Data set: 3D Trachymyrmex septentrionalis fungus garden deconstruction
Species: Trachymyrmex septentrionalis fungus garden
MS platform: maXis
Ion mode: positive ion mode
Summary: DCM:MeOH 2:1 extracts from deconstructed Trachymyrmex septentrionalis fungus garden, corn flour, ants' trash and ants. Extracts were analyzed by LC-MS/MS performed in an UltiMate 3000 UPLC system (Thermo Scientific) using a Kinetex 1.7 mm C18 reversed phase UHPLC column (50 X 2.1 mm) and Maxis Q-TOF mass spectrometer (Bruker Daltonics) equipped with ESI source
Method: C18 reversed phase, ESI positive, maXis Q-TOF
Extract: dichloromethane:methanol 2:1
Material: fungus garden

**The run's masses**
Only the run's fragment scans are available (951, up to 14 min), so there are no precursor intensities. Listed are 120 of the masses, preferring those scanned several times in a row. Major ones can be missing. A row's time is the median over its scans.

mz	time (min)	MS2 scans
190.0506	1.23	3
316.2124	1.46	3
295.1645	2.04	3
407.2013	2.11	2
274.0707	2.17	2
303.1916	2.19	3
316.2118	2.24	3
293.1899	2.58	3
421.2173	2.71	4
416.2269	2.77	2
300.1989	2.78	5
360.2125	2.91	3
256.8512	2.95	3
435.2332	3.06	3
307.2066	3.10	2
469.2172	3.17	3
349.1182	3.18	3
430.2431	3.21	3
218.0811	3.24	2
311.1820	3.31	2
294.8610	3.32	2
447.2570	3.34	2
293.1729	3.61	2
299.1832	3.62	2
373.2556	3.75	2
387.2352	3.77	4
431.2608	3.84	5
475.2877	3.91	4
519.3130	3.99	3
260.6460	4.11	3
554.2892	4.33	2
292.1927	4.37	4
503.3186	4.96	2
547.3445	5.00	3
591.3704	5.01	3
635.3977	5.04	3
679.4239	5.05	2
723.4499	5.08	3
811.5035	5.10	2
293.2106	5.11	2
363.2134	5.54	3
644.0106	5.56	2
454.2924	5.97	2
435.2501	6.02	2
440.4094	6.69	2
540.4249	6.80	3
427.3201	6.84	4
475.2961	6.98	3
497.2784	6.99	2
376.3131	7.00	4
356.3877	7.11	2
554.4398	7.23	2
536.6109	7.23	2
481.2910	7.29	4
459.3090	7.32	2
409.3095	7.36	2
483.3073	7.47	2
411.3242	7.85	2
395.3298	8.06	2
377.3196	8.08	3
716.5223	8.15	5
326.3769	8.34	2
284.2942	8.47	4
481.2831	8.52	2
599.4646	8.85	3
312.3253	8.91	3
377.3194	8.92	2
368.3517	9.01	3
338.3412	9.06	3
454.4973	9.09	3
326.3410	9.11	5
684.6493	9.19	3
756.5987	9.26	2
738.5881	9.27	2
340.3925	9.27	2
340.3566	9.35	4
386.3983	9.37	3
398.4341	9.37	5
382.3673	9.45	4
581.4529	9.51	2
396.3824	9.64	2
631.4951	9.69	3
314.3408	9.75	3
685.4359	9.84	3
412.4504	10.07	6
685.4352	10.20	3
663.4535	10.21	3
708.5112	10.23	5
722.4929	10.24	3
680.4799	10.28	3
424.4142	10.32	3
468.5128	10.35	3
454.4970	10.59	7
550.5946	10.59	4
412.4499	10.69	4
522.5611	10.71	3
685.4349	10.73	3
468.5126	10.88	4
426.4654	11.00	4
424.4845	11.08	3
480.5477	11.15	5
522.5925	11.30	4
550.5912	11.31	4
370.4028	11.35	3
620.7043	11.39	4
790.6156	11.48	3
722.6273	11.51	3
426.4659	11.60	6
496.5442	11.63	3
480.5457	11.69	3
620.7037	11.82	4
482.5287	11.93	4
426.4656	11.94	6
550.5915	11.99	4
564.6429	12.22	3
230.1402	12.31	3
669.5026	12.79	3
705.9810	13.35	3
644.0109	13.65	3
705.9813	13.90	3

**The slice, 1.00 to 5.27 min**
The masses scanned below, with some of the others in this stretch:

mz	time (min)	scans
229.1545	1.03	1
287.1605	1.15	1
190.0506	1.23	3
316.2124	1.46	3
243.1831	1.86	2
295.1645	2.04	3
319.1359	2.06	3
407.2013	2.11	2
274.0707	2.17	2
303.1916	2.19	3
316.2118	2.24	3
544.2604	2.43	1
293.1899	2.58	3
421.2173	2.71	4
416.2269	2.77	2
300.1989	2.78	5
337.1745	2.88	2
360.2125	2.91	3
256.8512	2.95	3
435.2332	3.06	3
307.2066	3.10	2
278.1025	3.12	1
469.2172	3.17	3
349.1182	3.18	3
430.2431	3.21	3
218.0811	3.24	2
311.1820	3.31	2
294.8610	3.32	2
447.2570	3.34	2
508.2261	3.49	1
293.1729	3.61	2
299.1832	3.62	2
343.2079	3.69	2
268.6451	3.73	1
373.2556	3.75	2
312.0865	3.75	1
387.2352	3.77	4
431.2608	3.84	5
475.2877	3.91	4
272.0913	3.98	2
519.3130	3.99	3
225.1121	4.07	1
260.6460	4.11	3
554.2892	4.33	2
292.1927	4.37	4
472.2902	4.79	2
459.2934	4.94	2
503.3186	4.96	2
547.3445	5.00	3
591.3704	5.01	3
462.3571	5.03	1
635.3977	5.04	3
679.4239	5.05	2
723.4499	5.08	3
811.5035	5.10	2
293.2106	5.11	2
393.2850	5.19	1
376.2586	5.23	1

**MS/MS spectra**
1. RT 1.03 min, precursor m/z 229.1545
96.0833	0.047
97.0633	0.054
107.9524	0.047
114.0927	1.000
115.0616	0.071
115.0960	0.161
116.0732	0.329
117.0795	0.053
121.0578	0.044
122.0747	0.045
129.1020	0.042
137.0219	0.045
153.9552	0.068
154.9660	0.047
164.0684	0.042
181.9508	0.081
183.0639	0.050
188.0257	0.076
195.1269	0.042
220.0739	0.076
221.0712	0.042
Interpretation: Ion C11H21N2O3+, likely [M+H]+ of C11H20N2O3; structure open. This scan alone may not settle the call.
Peaks:
  m/z 114.0927 C6H12NO+
  m/z 129.1020 C6H13N2O+

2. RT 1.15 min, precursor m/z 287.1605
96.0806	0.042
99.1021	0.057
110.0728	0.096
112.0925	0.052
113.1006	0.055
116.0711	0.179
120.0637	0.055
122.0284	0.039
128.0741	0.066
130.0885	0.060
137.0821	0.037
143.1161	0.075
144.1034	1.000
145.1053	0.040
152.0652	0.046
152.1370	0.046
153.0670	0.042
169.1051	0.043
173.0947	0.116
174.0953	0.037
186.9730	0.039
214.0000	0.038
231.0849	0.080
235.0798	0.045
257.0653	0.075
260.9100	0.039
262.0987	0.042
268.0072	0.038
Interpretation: Ion C13H23N2O5+, likely [M+H]+ of C13H22N2O5; structure open. Class: Carboxylic acids and derivatives.
Peaks:
  m/z 96.0806 C6H10N+
  m/z 116.0711 C5H10NO2+
  m/z 144.1034 C7H14NO2+
  m/z 153.0670 C7H9N2O2+

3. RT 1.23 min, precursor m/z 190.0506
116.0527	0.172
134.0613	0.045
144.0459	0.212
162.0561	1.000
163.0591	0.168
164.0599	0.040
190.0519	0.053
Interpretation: [M+H]+ of C10H7NO3; best candidate, uncertain: Kynurenic acid, O=C(O)c1cc(=O)c2ccccc2[nH]1. This scan alone may not settle the call.
Peaks:
  m/z 134.0613 C8H8NO+ (C2O2 lost)
  m/z 144.0459 C9H6NO+ (CH2O2 lost)
  m/z 162.0561 C9H8NO2+ (CO lost)
  m/z 190.0519 precursor
Structure candidates for C10H7NO3 [M+H]+, most likely first:
  Kynurenic acid, O=C(O)c1cc(=O)c2ccccc2[nH]1, p=0.53
  8-hydroxy-2-quinolinecarboxylic acid, O=C(O)c1ccc2cccc(O)c2n1, p=0.04
  none of these, p=0.43

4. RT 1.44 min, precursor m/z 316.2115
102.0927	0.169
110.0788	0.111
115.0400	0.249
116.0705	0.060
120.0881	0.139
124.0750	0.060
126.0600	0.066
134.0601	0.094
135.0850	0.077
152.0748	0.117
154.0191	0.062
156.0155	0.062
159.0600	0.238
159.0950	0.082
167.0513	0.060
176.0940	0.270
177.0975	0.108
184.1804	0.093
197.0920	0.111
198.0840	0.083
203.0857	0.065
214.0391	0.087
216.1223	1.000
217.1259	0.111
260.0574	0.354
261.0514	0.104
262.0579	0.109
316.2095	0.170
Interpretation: Best ion formula, uncertain: C16H30NO5+.

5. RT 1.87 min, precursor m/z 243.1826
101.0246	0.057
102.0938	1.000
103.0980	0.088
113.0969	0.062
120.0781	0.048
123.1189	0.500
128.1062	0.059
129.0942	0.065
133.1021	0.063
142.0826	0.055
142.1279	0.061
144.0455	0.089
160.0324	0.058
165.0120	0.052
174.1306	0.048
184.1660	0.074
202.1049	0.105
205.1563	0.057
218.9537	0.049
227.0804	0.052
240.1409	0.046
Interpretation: Small ions: 133.1021 C10H13+.

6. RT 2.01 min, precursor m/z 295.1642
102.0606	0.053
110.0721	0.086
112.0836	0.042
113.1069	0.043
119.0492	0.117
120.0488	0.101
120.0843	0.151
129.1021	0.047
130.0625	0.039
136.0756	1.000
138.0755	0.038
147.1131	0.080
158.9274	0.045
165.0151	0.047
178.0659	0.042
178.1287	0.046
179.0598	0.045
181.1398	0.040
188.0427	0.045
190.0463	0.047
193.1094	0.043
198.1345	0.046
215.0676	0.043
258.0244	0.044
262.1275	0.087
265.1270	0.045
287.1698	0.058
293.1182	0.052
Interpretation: Tentatively H-Tyr-Ile-OH, CCC(C)C(NC(=O)C(N)Cc1ccc(O)cc1)C(=O)O or a related isomer (C15H22N2O4, [M+H]+). Class: Carboxylic acids and derivatives.
Peaks:
  m/z 113.1069 C6H13N2+
  m/z 119.0492 C8H7O+
  m/z 129.1021 C6H13N2O+
  m/z 136.0756 C8H10NO+
  m/z 147.1131 C6H15N2O2+
  m/z 178.0659 C13H8N+
  m/z 179.0598 C12H7N2+

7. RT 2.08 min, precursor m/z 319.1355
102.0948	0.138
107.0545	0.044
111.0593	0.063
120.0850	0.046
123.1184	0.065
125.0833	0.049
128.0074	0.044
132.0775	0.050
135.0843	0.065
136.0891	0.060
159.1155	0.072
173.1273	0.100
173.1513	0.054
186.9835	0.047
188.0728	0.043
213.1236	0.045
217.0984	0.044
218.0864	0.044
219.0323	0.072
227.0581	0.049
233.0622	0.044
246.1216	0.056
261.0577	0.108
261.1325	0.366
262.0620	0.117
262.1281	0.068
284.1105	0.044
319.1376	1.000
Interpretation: Best ion formula, uncertain: C12H24NaO8+.

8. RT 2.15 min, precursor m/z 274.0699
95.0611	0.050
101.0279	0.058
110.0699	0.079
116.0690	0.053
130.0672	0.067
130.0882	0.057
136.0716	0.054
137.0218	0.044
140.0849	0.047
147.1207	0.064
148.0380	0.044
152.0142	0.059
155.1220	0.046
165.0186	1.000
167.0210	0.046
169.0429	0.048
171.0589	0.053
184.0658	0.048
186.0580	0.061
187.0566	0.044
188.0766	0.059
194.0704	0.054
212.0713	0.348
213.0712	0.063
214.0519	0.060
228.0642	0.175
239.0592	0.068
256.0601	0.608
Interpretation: Ion C14H12NO5+, likely [M+H]+ of C14H11NO5; structure open. This scan alone may not settle the call.
Peaks:
  m/z 165.0186 C8H5O4+
  m/z 212.0713 C13H10NO2+ (CH2O3 lost)
  m/z 214.0519 C12H8NO3+ (C2H4O2 lost)
  m/z 256.0601 C14H10NO4+ (H2O lost)

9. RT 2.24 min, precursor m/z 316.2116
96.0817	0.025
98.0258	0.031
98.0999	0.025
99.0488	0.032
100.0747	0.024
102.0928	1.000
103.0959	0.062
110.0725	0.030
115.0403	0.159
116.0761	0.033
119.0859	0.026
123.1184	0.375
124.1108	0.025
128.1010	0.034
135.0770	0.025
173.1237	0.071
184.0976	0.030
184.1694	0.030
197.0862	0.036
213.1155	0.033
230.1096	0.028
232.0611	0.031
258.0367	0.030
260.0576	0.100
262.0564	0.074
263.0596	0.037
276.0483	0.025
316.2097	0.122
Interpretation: Ion formula C16H30NO5+; adduct and structure open.
Peaks:
  m/z 102.0928 C5H12NO+
  m/z 115.0403 C5H7O3+
  m/z 123.1184 C9H15+
  m/z 316.2097 precursor
Structure candidates for C16H29NO5 [M+H]+, most likely first:
  COC(=O)CCC(=O)OCCN1C(C)(C)CC(O)CC1(C)C, p=0.09
  COC(=O)CCC(=O)OC1CC(C)(C)N(CCO)C(C)(C)C1 (in silico), p=0.03
  none of these, p=0.88

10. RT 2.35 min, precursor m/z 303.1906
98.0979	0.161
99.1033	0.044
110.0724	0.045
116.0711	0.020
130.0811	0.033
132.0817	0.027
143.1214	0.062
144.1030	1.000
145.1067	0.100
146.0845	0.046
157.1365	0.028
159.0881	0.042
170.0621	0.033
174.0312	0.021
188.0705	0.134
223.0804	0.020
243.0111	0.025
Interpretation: Ion C14H27N2O5+, likely [M+H]+ of C14H26N2O5; structure open. Class: Carboxylic acids and derivatives. This scan alone may not settle the call.
Peaks:
  m/z 144.1030 C7H14NO2+

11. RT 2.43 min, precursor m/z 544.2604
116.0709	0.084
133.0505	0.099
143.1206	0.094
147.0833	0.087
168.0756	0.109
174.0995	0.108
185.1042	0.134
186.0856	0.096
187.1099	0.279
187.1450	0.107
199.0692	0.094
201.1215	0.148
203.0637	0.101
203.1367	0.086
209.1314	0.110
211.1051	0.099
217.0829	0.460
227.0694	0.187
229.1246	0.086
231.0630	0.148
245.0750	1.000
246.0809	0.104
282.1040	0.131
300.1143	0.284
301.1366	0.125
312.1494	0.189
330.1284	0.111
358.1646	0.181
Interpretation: Best ion formula, uncertain: C23H38N5O10+.
Peaks:
  m/z 116.0709 C5H10NO2+
  m/z 174.0995 C5H12N5O2+
  m/z 185.1042 C7H13N4O2+
  m/z 187.1099 C11H13N3+•
  m/z 187.1450 C9H19N2O2+
  m/z 211.1051 C5H15N4O5+
  m/z 217.0829 C8H13N2O5+
  m/z 227.0694 C12H9N3O2+•
  m/z 229.1246 C15H17O2+
  m/z 231.0630 C8H11N2O6+
  m/z 300.1143 C7H18N5O8+
  m/z 301.1366 C8H21N4O8+

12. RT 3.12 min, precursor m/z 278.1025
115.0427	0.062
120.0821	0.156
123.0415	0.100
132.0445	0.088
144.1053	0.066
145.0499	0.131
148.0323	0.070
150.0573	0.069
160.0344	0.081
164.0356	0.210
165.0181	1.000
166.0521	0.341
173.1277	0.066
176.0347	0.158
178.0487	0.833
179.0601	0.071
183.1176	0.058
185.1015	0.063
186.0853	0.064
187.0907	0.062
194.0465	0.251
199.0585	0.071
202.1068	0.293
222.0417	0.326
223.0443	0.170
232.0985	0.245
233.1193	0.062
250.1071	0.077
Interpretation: Ion formula C14H16NO5+; adduct and structure open.
Peaks:
  m/z 120.0821 C8H10N+
  m/z 132.0445 C8H6NO+
  m/z 145.0499 C6H9O4+
  m/z 164.0356 C8H6NO3+
  m/z 165.0181 C8H5O4+
  m/z 176.0347 C9H6NO3+
  m/z 194.0465 C9H8NO4+ (C5H8O lost)
  m/z 222.0417 C10H8NO5+ (C4H8 lost)
  m/z 232.0985 C13H14NO3+ (CH2O2 lost)
  m/z 250.1071 C13H16NO4+ (CO lost)

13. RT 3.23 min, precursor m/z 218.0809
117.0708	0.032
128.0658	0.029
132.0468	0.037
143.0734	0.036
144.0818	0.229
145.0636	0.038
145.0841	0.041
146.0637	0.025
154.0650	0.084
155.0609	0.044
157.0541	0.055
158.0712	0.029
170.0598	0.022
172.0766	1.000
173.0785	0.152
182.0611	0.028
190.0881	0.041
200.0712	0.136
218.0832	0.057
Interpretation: Ion C12H12NO3+, likely [M+H]+ of C12H11NO3; structure open.
Peaks:
  m/z 144.0818 C10H10N+ (C2H2O3 lost)
  m/z 154.0650 C11H8N+ (CH2O2 + H2O lost)
  m/z 172.0766 C11H10NO+ (CH2O2 lost)
  m/z 190.0881 C11H12NO2+ (CO lost)
  m/z 200.0712 C12H10NO2+ (H2O lost)
  m/z 218.0832 precursor

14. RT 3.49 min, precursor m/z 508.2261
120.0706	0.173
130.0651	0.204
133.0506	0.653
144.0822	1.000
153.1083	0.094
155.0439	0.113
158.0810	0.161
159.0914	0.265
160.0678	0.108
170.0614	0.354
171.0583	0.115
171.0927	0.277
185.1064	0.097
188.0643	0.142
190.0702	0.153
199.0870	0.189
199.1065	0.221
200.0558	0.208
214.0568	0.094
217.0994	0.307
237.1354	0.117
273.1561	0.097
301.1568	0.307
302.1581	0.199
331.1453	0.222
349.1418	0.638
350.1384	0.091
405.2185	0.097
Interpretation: Small ions: 144.0822 C10H10N+, 130.0651 C9H8N+.

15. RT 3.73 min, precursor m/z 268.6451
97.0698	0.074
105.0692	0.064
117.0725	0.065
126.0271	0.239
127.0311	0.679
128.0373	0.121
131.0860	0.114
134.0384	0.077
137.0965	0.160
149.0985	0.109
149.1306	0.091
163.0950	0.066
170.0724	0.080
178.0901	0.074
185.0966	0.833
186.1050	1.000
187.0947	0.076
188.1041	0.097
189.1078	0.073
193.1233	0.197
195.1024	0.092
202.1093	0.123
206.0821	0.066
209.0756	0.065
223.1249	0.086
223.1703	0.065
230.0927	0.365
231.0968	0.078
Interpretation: Unknown.

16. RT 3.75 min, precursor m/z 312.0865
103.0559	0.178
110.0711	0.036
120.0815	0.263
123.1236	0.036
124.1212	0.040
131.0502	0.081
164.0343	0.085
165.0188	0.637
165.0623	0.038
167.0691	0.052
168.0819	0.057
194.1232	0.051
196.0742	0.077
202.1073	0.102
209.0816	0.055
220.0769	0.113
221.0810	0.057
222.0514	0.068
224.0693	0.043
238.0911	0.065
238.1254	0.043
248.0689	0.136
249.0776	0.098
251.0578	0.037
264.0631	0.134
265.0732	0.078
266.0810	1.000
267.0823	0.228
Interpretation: Ion C17H14NO5+, likely [M+H]+ of C17H13NO5; structure open.
Peaks:
  m/z 131.0502 C9H7O+
  m/z 164.0343 C8H6NO3+
  m/z 165.0188 C8H5O4+
  m/z 168.0819 C12H10N+
  m/z 220.0769 C15H10NO+ (C2H4O4 lost)
  m/z 248.0689 C13H12O5+•
  m/z 266.0810 C16H12NO3+ (CH2O2 lost)

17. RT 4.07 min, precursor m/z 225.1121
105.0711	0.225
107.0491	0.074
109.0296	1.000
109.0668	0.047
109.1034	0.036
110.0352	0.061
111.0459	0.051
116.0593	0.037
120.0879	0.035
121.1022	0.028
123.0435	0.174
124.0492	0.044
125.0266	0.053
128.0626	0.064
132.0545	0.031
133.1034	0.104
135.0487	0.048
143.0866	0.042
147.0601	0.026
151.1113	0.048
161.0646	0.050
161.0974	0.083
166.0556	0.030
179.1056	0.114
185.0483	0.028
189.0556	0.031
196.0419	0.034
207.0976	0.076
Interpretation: Ion C12H17O4+, likely [M+H]+ of C12H16O4; structure open.
Peaks:
  m/z 105.0711 C8H9+
  m/z 107.0491 C7H7O+
  m/z 109.0296 C6H5O2+
  m/z 123.0435 C7H7O2+
  m/z 143.0866 C11H11+
  m/z 151.1113 C10H15O+ (C2H2O3 lost)
  m/z 161.0974 C11H13O+ (CH2O2 + H2O lost)

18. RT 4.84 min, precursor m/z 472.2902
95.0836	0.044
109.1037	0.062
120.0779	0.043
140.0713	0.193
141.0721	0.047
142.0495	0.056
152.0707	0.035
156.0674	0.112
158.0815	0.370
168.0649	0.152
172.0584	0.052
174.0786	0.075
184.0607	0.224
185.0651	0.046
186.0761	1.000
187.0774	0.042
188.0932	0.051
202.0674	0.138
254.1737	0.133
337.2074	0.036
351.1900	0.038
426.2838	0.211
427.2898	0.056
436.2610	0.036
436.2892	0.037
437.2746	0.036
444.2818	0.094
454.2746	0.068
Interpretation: Ion formula C24H42NO8+; adduct and structure open. Class: Carboxylic acids and derivatives.
Peaks:
  m/z 140.0713 C7H10NO2+
  m/z 142.0495 C6H8NO3+
  m/z 158.0815 C7H12NO3+
  m/z 184.0607 C8H10NO4+
  m/z 186.0761 C8H12NO4+
  m/z 188.0932 C8H14NO4+
  m/z 426.2838 C23H40NO6+ (CH2O2 lost)

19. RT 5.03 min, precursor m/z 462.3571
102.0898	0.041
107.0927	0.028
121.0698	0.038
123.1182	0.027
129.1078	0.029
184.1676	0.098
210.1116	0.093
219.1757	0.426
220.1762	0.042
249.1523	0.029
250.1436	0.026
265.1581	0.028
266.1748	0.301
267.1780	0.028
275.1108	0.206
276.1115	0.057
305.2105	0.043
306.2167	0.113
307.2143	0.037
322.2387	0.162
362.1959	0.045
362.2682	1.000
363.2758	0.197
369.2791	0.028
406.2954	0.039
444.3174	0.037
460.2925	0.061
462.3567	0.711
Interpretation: Ion C28H48NO4+, likely [M+H]+ of C28H47NO4; structure open.
Peaks:
  m/z 219.1757 C15H23O+
  m/z 266.1748 C15H24NO3+
  m/z 305.2105 C19H29O3+
  m/z 322.2387 C19H32NO3+
  m/z 362.2682 C22H36NO3+
  m/z 363.2758 C22H37NO3+•
  m/z 462.3567 precursor
Structure candidates for C28H47NO4 [M+H]+, most likely first:
  CC(C)(C)c1cc(CCC(=O)OCCN2C(C)(C)CC(O)CC2(C)C)cc(C(C)(C)C)c1O (in silico), p=0.16
  CCCCc1cc(CCC(=O)OCCN2C(C)(C)CC(O)CC2(C)C)cc(CCCC)c1O, p=0.15
  none of these, p=0.69

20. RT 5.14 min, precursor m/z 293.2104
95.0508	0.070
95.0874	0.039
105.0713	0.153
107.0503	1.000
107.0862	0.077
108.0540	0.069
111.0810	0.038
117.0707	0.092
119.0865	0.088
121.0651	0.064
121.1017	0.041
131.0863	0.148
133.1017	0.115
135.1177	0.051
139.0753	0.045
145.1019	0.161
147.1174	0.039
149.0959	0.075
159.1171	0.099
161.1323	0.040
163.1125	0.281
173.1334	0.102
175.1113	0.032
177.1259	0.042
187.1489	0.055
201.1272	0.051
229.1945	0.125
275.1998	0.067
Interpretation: Ion formula C18H29O3+; adduct and structure open.
Peaks:
  m/z 105.0713 C8H9+
  m/z 107.0503 C7H7O+
  m/z 107.0862 C8H11+
  m/z 117.0707 C9H9+
  m/z 119.0865 C9H11+
  m/z 121.0651 C8H9O+
  m/z 121.1017 C9H13+
  m/z 131.0863 C10H11+
  m/z 133.1017 C10H13+
  m/z 135.1177 C10H15+
  m/z 139.0753 C8H11O2+
  m/z 145.1019 C11H13+
  m/z 149.0959 C10H13O+
  m/z 159.1171 C12H15+
  m/z 161.1323 C12H17+
  m/z 163.1125 C11H15O+
  m/z 173.1334 C13H17+
  m/z 187.1489 C14H19+
  m/z 229.1945 C17H25+ (CH2O2 + H2O lost)
  m/z 275.1998 C18H27O2+ (H2O lost)

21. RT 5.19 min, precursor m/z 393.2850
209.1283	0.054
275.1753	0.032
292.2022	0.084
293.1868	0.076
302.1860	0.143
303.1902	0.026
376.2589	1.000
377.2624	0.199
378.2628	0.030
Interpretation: [M+NH4]+ of C21H33N3O3; best candidate, uncertain: CC(C)(C)C(=O)Nc1cc(NC(=O)C(C)(C)C)cc(NC(=O)C(C)(C)C)c1.
Peaks:
  m/z 209.1283 C11H17N2O2+
  m/z 292.2022 C16H26N3O2+
  m/z 293.1868 C16H25N2O3+
  m/z 376.2589 C21H34N3O3+ (NH3 lost)
Structure candidates for C21H33N3O3 [M+NH4]+, most likely first:
  CC(C)(C)C(=O)Nc1cc(NC(=O)C(C)(C)C)cc(NC(=O)C(C)(C)C)c1, p=0.67
  N-[3,5-bis(2-methylbutanoylamino)phenyl]-2-methylbutanamide, CCC(C)C(=O)Nc1cc(NC(=O)C(C)CC)cc(NC(=O)C(C)CC)c1, p=0.05
  none of these, p=0.28

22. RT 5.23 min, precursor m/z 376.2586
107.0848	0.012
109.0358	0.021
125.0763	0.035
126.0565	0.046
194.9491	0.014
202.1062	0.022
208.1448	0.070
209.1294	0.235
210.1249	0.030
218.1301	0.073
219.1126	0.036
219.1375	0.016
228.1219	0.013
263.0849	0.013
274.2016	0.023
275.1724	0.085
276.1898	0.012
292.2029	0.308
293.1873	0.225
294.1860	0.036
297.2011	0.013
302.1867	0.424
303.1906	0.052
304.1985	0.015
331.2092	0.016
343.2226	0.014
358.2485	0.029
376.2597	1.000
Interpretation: Elutes with scan 21, and the two masses fit one molecule, C21H33N3O3, as [M+NH4]+ there and [M+H]+ here. That would make the ion C21H34N3O3+.
Peaks:
  m/z 126.0565 C6H8NO2+
  m/z 208.1448 C11H18N3O+
  m/z 209.1294 C11H17N2O2+
  m/z 210.1249 C10H16N3O2+
  m/z 218.1301 C12H16N3O+
  m/z 219.1126 C12H15N2O2+
  m/z 292.2029 C16H26N3O2+ (C5H8O lost)
  m/z 293.1873 C16H25N2O3+ (C5H9N lost)
  m/z 294.1860 C20H24NO+
  m/z 302.1867 C17H24N3O2+ (C4H10O lost)
  m/z 358.2485 C21H32N3O2+ (H2O lost)
  m/z 376.2597 precursor

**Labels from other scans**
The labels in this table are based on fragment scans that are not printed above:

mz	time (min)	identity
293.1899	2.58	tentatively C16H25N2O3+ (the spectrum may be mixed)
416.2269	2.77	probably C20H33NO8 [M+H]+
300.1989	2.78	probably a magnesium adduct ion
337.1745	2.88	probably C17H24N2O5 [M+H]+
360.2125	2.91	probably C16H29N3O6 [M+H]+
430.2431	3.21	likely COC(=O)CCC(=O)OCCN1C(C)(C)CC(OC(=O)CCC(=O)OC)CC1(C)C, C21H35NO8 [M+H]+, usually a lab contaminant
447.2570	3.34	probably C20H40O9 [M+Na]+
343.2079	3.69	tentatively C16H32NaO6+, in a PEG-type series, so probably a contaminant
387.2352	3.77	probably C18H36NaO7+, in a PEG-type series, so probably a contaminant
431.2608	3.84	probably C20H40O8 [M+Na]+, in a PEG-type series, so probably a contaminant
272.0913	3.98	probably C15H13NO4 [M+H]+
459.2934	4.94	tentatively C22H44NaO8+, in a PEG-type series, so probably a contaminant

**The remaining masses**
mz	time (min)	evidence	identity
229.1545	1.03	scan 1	probably C11H20N2O3 [M+H]+
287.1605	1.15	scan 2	probably C13H22N2O5 [M+H]+
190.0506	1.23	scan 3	tentatively Kynurenic acid, C10H7NO3 [M+H]+
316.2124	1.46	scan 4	tentatively C16H30NO5+
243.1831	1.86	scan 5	no label
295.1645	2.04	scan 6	tentatively H-Tyr-Ile-OH or an isomer, C15H22N2O4 [M+H]+
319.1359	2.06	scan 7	tentatively C12H24NaO8+
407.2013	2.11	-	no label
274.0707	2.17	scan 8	probably C14H11NO5 [M+H]+
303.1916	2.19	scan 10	probably C14H26N2O5 [M+H]+
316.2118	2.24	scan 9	C16H30NO5+
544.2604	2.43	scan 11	tentatively C23H38N5O10+
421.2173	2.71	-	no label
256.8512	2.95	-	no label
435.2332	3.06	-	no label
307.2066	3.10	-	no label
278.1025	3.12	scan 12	C14H16NO5+
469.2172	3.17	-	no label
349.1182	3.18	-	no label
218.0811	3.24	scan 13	probably C12H11NO3 [M+H]+
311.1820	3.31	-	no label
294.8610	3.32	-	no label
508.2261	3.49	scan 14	no label
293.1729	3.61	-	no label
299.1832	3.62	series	probably a PEG-type polymer or detergent, in a series with steps of C2H4O
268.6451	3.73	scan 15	no label
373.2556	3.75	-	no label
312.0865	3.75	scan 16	probably C17H13NO5 [M+H]+
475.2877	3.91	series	probably a PEG-type polymer or detergent, in a series with steps of C2H4O
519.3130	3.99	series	probably a PEG-type polymer or detergent, in a series with steps of C2H4O
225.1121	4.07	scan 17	probably C12H16O4 [M+H]+
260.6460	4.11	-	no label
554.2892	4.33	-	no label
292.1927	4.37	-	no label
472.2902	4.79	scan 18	C24H42NO8+
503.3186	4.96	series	probably a PEG-type polymer or detergent, in a series with steps of C2H4O
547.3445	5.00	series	probably a PEG-type polymer or detergent, in a series with steps of C2H4O
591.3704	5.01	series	probably a PEG-type polymer or detergent, in a series with steps of C2H4O
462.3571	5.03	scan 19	probably C28H47NO4 [M+H]+
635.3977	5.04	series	probably a PEG-type polymer or detergent, in a series with steps of C2H4O
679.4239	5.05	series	probably a PEG-type polymer or detergent, in a series with steps of C2H4O
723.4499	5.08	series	probably a PEG-type polymer or detergent, in a series with steps of C2H4O
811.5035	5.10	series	probably a PEG-type polymer or detergent, in a series with steps of C2H4O
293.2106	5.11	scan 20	C18H29O3+
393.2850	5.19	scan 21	tentatively CC(C)(C)C(=O)Nc1cc(NC(=O)C(C)(C)C)cc(NC(=O)C(C)(C)C)c1, C21H33N3O3 [M+NH4]+, usually a lab contaminant
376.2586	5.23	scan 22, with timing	probably [M+H]+ of the molecule that gives 393.2850 (C21H33N3O3), usually a lab contaminant

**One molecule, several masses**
- At 5.19 min, 2 masses probably come from one molecule, tentatively CC(C)(C)C(=O)Nc1cc(NC(=O)C(C)(C)C)cc(NC(=O)C(C)(C)C)c1 (C21H33N3O3), usually a lab contaminant: 393.2850 [M+NH4]+ and 376.2586 [M+H]+.